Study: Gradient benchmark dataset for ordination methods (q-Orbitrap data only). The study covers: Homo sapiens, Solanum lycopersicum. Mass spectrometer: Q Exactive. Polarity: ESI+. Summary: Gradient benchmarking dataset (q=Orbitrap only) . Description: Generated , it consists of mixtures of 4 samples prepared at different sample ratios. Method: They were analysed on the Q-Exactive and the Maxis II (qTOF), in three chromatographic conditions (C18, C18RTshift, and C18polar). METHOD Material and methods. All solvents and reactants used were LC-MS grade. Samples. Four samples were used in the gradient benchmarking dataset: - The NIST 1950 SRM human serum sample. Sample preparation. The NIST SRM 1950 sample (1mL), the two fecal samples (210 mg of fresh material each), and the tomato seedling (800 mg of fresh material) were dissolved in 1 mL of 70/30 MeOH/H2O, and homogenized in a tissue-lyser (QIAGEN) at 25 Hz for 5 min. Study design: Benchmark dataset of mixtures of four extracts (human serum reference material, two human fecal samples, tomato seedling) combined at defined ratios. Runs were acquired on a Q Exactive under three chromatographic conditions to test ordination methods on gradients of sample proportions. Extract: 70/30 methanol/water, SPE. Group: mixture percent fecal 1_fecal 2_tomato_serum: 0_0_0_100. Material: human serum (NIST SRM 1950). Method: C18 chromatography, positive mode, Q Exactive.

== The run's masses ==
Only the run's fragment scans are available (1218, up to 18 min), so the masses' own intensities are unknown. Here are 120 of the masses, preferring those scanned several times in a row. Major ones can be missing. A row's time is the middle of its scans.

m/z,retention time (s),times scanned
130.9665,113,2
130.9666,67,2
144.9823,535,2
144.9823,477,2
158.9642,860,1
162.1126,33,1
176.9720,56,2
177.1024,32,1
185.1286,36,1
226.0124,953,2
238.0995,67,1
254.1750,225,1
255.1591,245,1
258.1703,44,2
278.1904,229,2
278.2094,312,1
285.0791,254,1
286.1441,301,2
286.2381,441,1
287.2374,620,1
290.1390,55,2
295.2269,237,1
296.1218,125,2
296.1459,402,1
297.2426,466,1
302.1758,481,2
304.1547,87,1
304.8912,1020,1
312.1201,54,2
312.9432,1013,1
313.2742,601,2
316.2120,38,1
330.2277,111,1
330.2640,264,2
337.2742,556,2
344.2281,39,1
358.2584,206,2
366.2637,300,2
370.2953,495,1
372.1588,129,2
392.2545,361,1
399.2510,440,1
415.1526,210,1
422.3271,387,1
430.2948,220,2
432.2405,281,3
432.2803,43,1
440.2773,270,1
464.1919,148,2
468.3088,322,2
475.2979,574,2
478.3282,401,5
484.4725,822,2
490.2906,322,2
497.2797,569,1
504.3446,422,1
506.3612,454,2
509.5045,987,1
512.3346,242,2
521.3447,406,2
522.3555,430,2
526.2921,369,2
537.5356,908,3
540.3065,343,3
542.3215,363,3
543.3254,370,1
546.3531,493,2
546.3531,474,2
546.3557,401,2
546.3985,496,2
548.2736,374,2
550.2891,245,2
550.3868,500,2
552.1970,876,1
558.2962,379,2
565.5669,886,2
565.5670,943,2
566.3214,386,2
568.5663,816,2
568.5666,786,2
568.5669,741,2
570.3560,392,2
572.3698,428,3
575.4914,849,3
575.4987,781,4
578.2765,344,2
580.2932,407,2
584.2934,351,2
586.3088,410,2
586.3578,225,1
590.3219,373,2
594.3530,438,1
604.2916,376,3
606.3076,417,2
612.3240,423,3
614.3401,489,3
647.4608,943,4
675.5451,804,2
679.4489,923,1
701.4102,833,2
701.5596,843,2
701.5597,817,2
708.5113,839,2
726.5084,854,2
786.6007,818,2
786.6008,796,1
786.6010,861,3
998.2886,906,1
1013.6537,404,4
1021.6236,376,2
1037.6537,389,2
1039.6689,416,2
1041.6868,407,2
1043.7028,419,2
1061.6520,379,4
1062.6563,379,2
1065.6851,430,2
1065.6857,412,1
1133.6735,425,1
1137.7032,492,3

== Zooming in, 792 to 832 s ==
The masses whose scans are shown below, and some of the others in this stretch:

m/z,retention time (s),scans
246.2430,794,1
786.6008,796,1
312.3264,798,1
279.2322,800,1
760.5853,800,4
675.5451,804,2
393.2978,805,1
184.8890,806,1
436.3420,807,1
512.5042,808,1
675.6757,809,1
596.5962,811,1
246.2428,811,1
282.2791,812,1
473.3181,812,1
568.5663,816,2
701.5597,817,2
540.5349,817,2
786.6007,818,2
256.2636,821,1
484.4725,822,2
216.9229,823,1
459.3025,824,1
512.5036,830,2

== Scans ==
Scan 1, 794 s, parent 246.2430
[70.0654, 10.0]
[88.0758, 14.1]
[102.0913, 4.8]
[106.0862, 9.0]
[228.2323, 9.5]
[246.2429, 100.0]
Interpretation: The ion is C14H32NO2+.
Annotated peaks:
- 228.2323 = C14H30NO+ (H2O lost)
- 246.2429 = C14H32NO2+ precursor

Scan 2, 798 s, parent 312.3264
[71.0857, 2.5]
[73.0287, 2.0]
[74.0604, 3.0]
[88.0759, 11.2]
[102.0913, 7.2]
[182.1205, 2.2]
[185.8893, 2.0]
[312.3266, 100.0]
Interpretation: Ion C20H42NO+, likely [M+H]+ of C20H41NO; structure open.
Annotated peaks:
- 71.0857 = C5H11+
- 74.0604 = C3H8NO+
- 88.0759 = C4H10NO+
- 102.0913 = C5H12NO+
- 312.3266 = C20H42NO+ precursor
Chance of each structure for C20H41NO [M+H]+:
- 46% Icosanamide, CCCCCCCCCCCCCCCCCCCC(N)=O
- 54% not listed

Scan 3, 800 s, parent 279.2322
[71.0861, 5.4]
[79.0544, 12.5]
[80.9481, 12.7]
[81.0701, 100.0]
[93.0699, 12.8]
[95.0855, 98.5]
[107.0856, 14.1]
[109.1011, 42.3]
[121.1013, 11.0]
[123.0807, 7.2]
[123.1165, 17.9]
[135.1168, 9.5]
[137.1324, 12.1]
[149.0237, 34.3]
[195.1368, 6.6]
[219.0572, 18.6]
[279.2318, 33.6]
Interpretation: The ion is C18H31O2+. Likely class: Fatty Acyls.
Annotated peaks:
- 71.0861 = C5H11+
- 79.0544 = C6H7+
- 81.0701 = C6H9+
- 93.0699 = C7H9+
- 95.0855 = C7H11+
- 107.0856 = C8H11+
- 109.1011 = C8H13+
- 121.1013 = C9H13+
- 123.0807 = C8H11O+
- 123.1165 = C9H15+
- 135.1168 = C10H15+
- 137.1324 = C10H17+
- 279.2318 = C18H31O2+ precursor

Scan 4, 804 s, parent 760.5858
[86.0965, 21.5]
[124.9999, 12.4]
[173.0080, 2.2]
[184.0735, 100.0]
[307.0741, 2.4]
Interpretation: phosphatidylcholine; PC 34:1; C42H82NO8P; [M+H]+.
Annotated peaks:
- 86.0965 = C5H12N+
- 124.9999 = C2H6O4P+
- 184.0735 = C5H15NO4P+

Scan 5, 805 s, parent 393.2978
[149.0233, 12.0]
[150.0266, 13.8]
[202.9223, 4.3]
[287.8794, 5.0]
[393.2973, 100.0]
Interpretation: The ion is C22H42NaO4+. This ion alone may not settle the call.

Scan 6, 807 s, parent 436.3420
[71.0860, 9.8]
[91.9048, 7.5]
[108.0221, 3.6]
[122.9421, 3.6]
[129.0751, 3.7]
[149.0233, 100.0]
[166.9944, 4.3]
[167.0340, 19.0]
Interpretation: Ion C26H46NO4+, likely [M+NH4]+ of C26H42O4; structure open. Likely class: Benzene and substituted derivatives.
Annotated peaks:
- 71.0860 = C5H11+
- 149.0233 = C8H5O3+
- 167.0340 = C8H7O4+
Chance of each structure for C26H42O4 [M+NH4]+:
- 11% Dinonyl phthalate, CCCCCCCCCOC(=O)c1ccccc1C(=O)OCCCCCCCCC
- 5% Octyl decyl phthalate, CCCCCCCCCCOC(=O)c1ccccc1C(=O)OCCCCCCCC
- 4% 1-O-heptyl 2-O-undecyl benzene-1,2-dicarboxylate, CCCCCCCCCCCOC(=O)c1ccccc1C(=O)OCCCCCCC
- 3% bis(2-ethylheptyl) benzene-1,2-dicarboxylate, CCCCCC(CC)COC(=O)c1ccccc1C(=O)OCC(CC)CCCCC
- 77% not listed

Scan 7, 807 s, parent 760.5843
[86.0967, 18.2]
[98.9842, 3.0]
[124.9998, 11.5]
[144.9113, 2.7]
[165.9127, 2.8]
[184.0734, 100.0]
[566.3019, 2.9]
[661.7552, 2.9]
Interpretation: Level 3: PC 34:1 | C42H82NO8P | [M+H]+. Only the total of carbons and double bonds is known.
Annotated peaks:
- 86.0967 = C5H12N+
- 124.9998 = C2H6O4P+
- 184.0734 = C5H15NO4P+

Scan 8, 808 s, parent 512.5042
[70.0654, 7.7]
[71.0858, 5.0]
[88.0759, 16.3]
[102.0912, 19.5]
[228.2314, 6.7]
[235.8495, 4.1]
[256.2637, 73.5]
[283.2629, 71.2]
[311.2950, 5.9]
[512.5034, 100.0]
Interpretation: The ion is C32H66NO3+.
Annotated peaks:
- 70.0654 = C4H8N+
- 71.0858 = C5H11+
- 88.0759 = C4H10NO+
- 102.0912 = C5H12NO+
- 228.2314 = C14H30NO+
- 256.2637 = C16H34NO+
- 283.2629 = C18H35O2+
- 311.2950 = C20H39O2+
- 512.5034 = C32H66NO3+ precursor

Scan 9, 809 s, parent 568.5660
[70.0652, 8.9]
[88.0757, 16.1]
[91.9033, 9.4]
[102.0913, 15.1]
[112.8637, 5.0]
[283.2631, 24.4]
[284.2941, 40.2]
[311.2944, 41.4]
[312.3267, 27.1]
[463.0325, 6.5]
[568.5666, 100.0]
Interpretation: The ion is C36H74NO3+. Likely class: Fatty Acyls.
Annotated peaks:
- 283.2631 = C18H35O2+
- 284.2941 = C18H38NO+
- 311.2944 = C20H39O2+
- 312.3267 = C20H42NO+
- 568.5666 = C36H74NO3+ precursor

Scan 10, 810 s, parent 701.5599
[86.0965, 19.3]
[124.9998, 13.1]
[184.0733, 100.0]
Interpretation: sphingomyelin; SM 34:2;O2; C39H77N2O6P; [M+H]+.
Annotated peaks:
- 86.0965 = C5H12N+
- 124.9998 = C2H6O4P+
- 184.0733 = C5H15NO4P+

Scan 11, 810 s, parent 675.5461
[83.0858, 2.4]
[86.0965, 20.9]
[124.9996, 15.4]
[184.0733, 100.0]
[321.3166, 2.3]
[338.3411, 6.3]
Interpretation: [M+H]+ of SM 32:1;O2, C37H75N2O6P (rule-based lipid annotation).
Annotated peaks:
- 86.0965 = C5H12N+
- 124.9996 = C2H6O4P+
- 184.0733 = C5H15NO4P+
- 338.3411 = C22H44NO+

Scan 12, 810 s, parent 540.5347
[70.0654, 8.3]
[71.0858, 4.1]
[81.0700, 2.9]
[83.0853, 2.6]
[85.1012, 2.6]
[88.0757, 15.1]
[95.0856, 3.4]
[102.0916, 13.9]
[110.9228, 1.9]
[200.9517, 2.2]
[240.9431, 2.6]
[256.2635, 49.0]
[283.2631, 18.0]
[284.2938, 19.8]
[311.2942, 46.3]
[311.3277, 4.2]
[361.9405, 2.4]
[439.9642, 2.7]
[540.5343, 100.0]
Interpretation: The ion is C34H70NO3+.
Annotated peaks:
- 70.0654 = C4H8N+
- 71.0858 = C5H11+
- 81.0700 = C6H9+
- 83.0853 = C6H11+
- 85.1012 = C6H13+
- 88.0757 = C4H10NO+
- 95.0856 = C7H11+
- 102.0916 = C5H12NO+
- 256.2635 = C16H34NO+
- 283.2631 = C18H35O2+
- 311.2942 = C20H39O2+
- 540.5343 = C34H70NO3+ precursor

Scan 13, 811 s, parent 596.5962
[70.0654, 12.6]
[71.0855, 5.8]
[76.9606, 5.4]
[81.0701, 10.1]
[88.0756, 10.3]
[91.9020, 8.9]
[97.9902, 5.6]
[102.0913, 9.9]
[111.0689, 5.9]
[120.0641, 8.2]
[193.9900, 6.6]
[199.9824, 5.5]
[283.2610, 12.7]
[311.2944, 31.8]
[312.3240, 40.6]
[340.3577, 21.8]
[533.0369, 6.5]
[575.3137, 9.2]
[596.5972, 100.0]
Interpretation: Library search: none. No confident formula. Fragments with one fitting formula: 102.0913 C5H12NO+, 88.0756 C4H10NO+, 81.0701 C6H9+, 71.0855 C5H11+, 70.0654 C4H8N+. Possible markers: 70.0654 (proline immonium).

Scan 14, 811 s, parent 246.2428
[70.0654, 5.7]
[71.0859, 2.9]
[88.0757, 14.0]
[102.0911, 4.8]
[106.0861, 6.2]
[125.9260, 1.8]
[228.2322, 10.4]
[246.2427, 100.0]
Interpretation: The ion is C14H32NO2+.
Annotated peaks:
- 71.0859 = C5H11+
- 228.2322 = C14H30NO+ (H2O lost)
- 246.2427 = C14H32NO2+ precursor

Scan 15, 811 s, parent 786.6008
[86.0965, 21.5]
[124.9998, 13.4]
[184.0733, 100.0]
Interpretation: Fragments are those of a phosphatidylcholine. Mass fits PC 36:2, C44H84NO8P, as [M+H]+. Only the total of carbons and double bonds is known.
Annotated peaks:
- 86.0965 = C5H12N+
- 124.9998 = C2H6O4P+
- 184.0733 = C5H15NO4P+

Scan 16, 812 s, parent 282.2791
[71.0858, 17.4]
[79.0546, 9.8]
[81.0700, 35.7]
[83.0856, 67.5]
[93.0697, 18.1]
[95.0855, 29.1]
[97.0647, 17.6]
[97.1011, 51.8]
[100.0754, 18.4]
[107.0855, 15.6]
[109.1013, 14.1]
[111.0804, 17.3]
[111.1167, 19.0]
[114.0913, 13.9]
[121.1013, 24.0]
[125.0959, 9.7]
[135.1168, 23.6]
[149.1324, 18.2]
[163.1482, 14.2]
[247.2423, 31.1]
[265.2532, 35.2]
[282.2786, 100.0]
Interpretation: The ion is C18H36NO+. Likely class: Fatty Acyls. May be an in-source fragment.
Annotated peaks:
- 71.0858 = C5H11+
- 79.0546 = C6H7+
- 81.0700 = C6H9+
- 83.0856 = C6H11+
- 93.0697 = C7H9+
- 95.0855 = C7H11+
- 97.0647 = C6H9O+
- 97.1011 = C7H13+
- 100.0754 = C5H10NO+
- 107.0855 = C8H11+
- 109.1013 = C8H13+
- 111.0804 = C7H11O+
- 111.1167 = C8H15+
- 114.0913 = C6H12NO+
- 121.1013 = C9H13+
- 125.0959 = C8H13O+
- 135.1168 = C10H15+
- 149.1324 = C11H17+
- 247.2423 = C18H31+ (H2O + NH3 lost)
- 265.2532 = C18H33O+ (NH3 lost)
- 282.2786 = C18H36NO+ precursor

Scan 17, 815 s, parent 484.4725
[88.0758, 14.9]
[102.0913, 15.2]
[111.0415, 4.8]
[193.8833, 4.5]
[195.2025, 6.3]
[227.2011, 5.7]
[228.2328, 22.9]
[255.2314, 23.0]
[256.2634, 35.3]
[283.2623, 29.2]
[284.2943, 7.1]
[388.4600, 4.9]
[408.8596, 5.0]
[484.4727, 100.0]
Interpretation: Ion formula probably C30H62NO3+.
Annotated peaks:
- 88.0758 = C4H10NO+
- 102.0913 = C5H12NO+
- 227.2011 = C14H27O2+
- 228.2328 = C14H30NO+
- 255.2314 = C16H31O2+
- 256.2634 = C16H34NO+
- 283.2623 = C18H35O2+
- 284.2943 = C18H38NO+
- 484.4727 = C30H62NO3+ precursor

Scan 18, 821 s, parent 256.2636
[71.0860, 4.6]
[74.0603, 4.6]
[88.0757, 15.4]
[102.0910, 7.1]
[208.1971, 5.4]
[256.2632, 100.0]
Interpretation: Ion C16H34NO+, likely [M+H]+ of C16H33NO; structure open.
Annotated peaks:
- 71.0860 = C5H11+
- 74.0603 = C3H8NO+
- 88.0757 = C4H10NO+
- 102.0910 = C5H12NO+
- 256.2632 = C16H34NO+ precursor
Chance of each structure for C16H33NO [M+H]+:
- 38% Palmitamide, CCCCCCCCCCCCCCCC(N)=O
- 4% 4-Dodecylmorpholine, CCCCCCCCCCCCN1CCOCC1
- 58% not listed

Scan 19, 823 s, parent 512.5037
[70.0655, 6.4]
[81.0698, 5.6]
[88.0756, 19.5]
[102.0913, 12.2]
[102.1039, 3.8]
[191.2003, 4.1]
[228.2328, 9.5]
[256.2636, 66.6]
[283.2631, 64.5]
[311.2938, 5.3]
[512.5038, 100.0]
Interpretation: The ion is C32H66NO3+.
Annotated peaks:
- 70.0655 = C4H8N+
- 81.0698 = C6H9+
- 88.0756 = C4H10NO+
- 102.0913 = C5H12NO+
- 228.2328 = C14H30NO+
- 256.2636 = C16H34NO+
- 283.2631 = C18H35O2+
- 311.2938 = C20H39O2+
- 512.5038 = C32H66NO3+ precursor

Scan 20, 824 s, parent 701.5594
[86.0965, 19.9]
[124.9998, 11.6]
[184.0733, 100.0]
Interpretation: [M+H]+ of SM 34:2;O2, C39H77N2O6P (rule-based lipid annotation). Only the total of carbons and double bonds is known.
Annotated peaks:
- 86.0965 = C5H12N+
- 124.9998 = C2H6O4P+
- 184.0733 = C5H15NO4P+

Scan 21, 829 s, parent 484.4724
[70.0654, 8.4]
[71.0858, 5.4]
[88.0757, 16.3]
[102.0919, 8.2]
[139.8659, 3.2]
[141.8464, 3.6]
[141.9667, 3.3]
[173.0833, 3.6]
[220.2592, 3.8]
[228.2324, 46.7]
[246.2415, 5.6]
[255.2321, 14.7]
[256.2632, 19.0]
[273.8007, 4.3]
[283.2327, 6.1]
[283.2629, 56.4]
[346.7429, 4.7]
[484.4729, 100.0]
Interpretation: Ion formula probably C30H62NO3+.
Annotated peaks:
- 70.0654 = C4H8N+
- 71.0858 = C5H11+
- 88.0757 = C4H10NO+
- 102.0919 = C5H12NO+
- 228.2324 = C14H30NO+
- 255.2321 = C16H31O2+
- 256.2632 = C16H34NO+
- 283.2629 = C18H35O2+
- 484.4729 = C30H62NO3+ precursor

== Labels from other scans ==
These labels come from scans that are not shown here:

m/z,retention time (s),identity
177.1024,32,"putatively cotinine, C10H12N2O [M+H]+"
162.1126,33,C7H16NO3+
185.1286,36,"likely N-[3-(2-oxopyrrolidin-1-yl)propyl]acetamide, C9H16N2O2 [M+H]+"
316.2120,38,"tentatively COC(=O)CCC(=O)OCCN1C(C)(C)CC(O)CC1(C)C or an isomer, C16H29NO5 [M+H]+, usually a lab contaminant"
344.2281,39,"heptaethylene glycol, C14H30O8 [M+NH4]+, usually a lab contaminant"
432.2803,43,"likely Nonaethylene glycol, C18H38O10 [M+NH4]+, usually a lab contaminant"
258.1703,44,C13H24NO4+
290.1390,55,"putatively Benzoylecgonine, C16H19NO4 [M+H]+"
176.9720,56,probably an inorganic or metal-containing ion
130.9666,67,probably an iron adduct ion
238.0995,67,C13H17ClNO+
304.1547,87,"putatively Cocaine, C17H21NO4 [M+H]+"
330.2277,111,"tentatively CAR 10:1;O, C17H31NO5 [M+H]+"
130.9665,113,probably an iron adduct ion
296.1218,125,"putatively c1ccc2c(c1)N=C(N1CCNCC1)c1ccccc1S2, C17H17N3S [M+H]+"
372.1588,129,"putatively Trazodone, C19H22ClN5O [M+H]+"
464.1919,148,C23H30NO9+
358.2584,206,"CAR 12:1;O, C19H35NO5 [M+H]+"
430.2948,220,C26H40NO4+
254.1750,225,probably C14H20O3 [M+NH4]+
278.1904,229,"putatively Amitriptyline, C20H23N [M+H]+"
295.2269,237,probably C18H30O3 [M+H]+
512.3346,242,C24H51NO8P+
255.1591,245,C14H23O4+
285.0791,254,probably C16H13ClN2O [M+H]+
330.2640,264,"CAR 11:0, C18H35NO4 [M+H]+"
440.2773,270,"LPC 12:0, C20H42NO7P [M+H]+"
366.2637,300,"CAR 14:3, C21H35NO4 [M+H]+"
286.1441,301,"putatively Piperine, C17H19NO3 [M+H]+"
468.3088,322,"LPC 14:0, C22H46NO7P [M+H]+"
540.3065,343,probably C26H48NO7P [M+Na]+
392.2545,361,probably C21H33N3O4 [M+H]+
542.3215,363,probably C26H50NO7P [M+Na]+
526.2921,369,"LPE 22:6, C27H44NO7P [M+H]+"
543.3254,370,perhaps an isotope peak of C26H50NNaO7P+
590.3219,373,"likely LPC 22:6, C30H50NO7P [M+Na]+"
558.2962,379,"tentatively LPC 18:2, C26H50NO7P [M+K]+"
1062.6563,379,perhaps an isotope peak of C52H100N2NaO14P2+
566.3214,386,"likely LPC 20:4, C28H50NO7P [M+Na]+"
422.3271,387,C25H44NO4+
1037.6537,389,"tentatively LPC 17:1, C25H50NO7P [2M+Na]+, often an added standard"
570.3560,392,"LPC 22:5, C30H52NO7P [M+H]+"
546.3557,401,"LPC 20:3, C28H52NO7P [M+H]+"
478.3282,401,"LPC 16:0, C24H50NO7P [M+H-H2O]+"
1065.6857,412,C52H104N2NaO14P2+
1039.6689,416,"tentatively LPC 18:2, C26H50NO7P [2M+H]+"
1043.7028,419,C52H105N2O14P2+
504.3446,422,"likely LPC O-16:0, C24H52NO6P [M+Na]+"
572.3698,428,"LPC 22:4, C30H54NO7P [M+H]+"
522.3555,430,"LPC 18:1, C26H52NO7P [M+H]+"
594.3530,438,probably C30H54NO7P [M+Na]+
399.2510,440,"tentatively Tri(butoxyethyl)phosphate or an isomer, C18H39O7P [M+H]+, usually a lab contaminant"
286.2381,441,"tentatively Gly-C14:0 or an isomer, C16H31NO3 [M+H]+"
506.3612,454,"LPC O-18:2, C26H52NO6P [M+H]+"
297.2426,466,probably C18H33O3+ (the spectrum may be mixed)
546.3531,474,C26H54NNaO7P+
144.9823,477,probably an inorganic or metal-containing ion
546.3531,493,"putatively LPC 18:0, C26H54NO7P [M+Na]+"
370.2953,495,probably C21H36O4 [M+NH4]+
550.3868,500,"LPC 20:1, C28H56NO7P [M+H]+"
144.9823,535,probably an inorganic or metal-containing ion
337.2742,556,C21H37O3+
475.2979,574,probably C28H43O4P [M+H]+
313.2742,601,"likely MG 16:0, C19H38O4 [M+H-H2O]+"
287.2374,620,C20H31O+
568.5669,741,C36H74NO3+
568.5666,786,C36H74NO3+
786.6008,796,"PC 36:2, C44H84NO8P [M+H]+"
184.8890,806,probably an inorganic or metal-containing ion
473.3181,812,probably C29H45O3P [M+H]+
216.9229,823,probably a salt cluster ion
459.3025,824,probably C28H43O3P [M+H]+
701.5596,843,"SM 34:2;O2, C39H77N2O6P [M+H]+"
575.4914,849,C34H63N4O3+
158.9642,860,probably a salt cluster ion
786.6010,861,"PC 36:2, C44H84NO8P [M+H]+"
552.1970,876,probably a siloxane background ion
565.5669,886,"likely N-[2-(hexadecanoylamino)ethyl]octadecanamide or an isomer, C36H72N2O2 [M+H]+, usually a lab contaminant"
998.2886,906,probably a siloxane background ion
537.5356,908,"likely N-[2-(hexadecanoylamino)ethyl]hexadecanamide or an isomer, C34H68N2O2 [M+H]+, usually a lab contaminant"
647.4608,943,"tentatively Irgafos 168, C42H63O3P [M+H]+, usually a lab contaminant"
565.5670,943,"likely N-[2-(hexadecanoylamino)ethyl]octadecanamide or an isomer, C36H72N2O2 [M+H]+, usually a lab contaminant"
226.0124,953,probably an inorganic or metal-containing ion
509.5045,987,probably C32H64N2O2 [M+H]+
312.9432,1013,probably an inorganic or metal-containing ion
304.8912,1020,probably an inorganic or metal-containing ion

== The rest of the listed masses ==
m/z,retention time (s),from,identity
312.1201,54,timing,probably [M+Na]+ of the molecule that gives 290.1390 (putatively Benzoylecgonine)
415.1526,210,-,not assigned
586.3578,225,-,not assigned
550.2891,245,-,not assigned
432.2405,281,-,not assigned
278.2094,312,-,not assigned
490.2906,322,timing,probably [M+Na]+ of the molecule that gives 468.3088 (LPC 14:0)
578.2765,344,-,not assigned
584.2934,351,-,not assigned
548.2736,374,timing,probably [M+Na]+ of the molecule that gives 526.2921 (LPE 22:6)
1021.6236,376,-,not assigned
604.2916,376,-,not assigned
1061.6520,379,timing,probably [2M+Na]+ of the molecule that gives 558.2962 (tentatively LPC 18:2)
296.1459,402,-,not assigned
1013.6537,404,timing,probably [2M+Na]+ of the molecule that gives 478.3282 (LPC 16:0)
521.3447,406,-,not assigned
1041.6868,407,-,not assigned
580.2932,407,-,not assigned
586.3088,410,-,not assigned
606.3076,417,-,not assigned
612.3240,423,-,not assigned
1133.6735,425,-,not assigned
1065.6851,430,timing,probably [2M+Na]+ of the molecule that gives 522.3555 (LPC 18:1)
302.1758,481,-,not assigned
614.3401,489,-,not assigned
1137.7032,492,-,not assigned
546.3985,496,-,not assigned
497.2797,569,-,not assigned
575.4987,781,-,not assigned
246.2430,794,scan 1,C14H32NO2+
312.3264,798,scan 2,probably C20H41NO [M+H]+
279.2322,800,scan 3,C18H31O2+
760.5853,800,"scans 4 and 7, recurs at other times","PC 34:1, C42H82NO8P [M+H]+ (perhaps background, or a peak's tail)"
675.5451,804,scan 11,"SM 32:1;O2, C37H75N2O6P [M+H]+"
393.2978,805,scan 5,probably C22H42NaO4+
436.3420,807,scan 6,probably C26H42O4 [M+NH4]+
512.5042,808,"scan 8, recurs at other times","C32H66NO3+ (perhaps background, or a peak's tail)"
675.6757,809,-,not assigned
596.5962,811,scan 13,not assigned
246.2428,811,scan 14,C14H32NO2+
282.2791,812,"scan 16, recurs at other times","C18H36NO+ (perhaps background, or a peak's tail)"
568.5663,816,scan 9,C36H74NO3+
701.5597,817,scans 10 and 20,"SM 34:2;O2, C39H77N2O6P [M+H]+"
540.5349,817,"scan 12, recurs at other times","C34H70NO3+ (perhaps background, or a peak's tail)"
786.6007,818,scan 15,"PC 36:2, C44H84NO8P [M+H]+"
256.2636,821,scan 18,probably C16H33NO [M+H]+
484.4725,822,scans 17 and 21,tentatively C30H62NO3+
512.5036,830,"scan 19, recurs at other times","C32H66NO3+ (perhaps background, or a peak's tail)"
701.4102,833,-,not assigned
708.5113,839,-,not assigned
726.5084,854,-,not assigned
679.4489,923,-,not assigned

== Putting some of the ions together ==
- At 55 s, 2 masses probably come from one molecule, putatively Benzoylecgonine (C16H19NO4): 290.1390 [M+H]+ and 312.1201 [M+Na]+.
- At 322 s, 2 masses probably come from one molecule, LPC 14:0 (C22H46NO7P): 468.3088 [M+H]+ and 490.2906 [M+Na]+.
- At 369 s, 2 masses probably come from one molecule, LPE 22:6 (C27H44NO7P): 526.2921 [M+H]+ and 548.2736 [M+Na]+.
- At 379 s, 2 masses probably come from one molecule, tentatively LPC 18:2 (C26H50NO7P): 558.2962 [M+K]+ and 1061.6520 [2M+Na]+.
- At 401 s, 2 masses probably come from one molecule, LPC 16:0 (C24H50NO7P): 478.3282 [M+H-H2O]+ and 1013.6537 [2M+Na]+.
- At 430 s, 2 masses probably come from one molecule, LPC 18:1 (C26H52NO7P): 522.3555 [M+H]+ and 1065.6851 [2M+Na]+.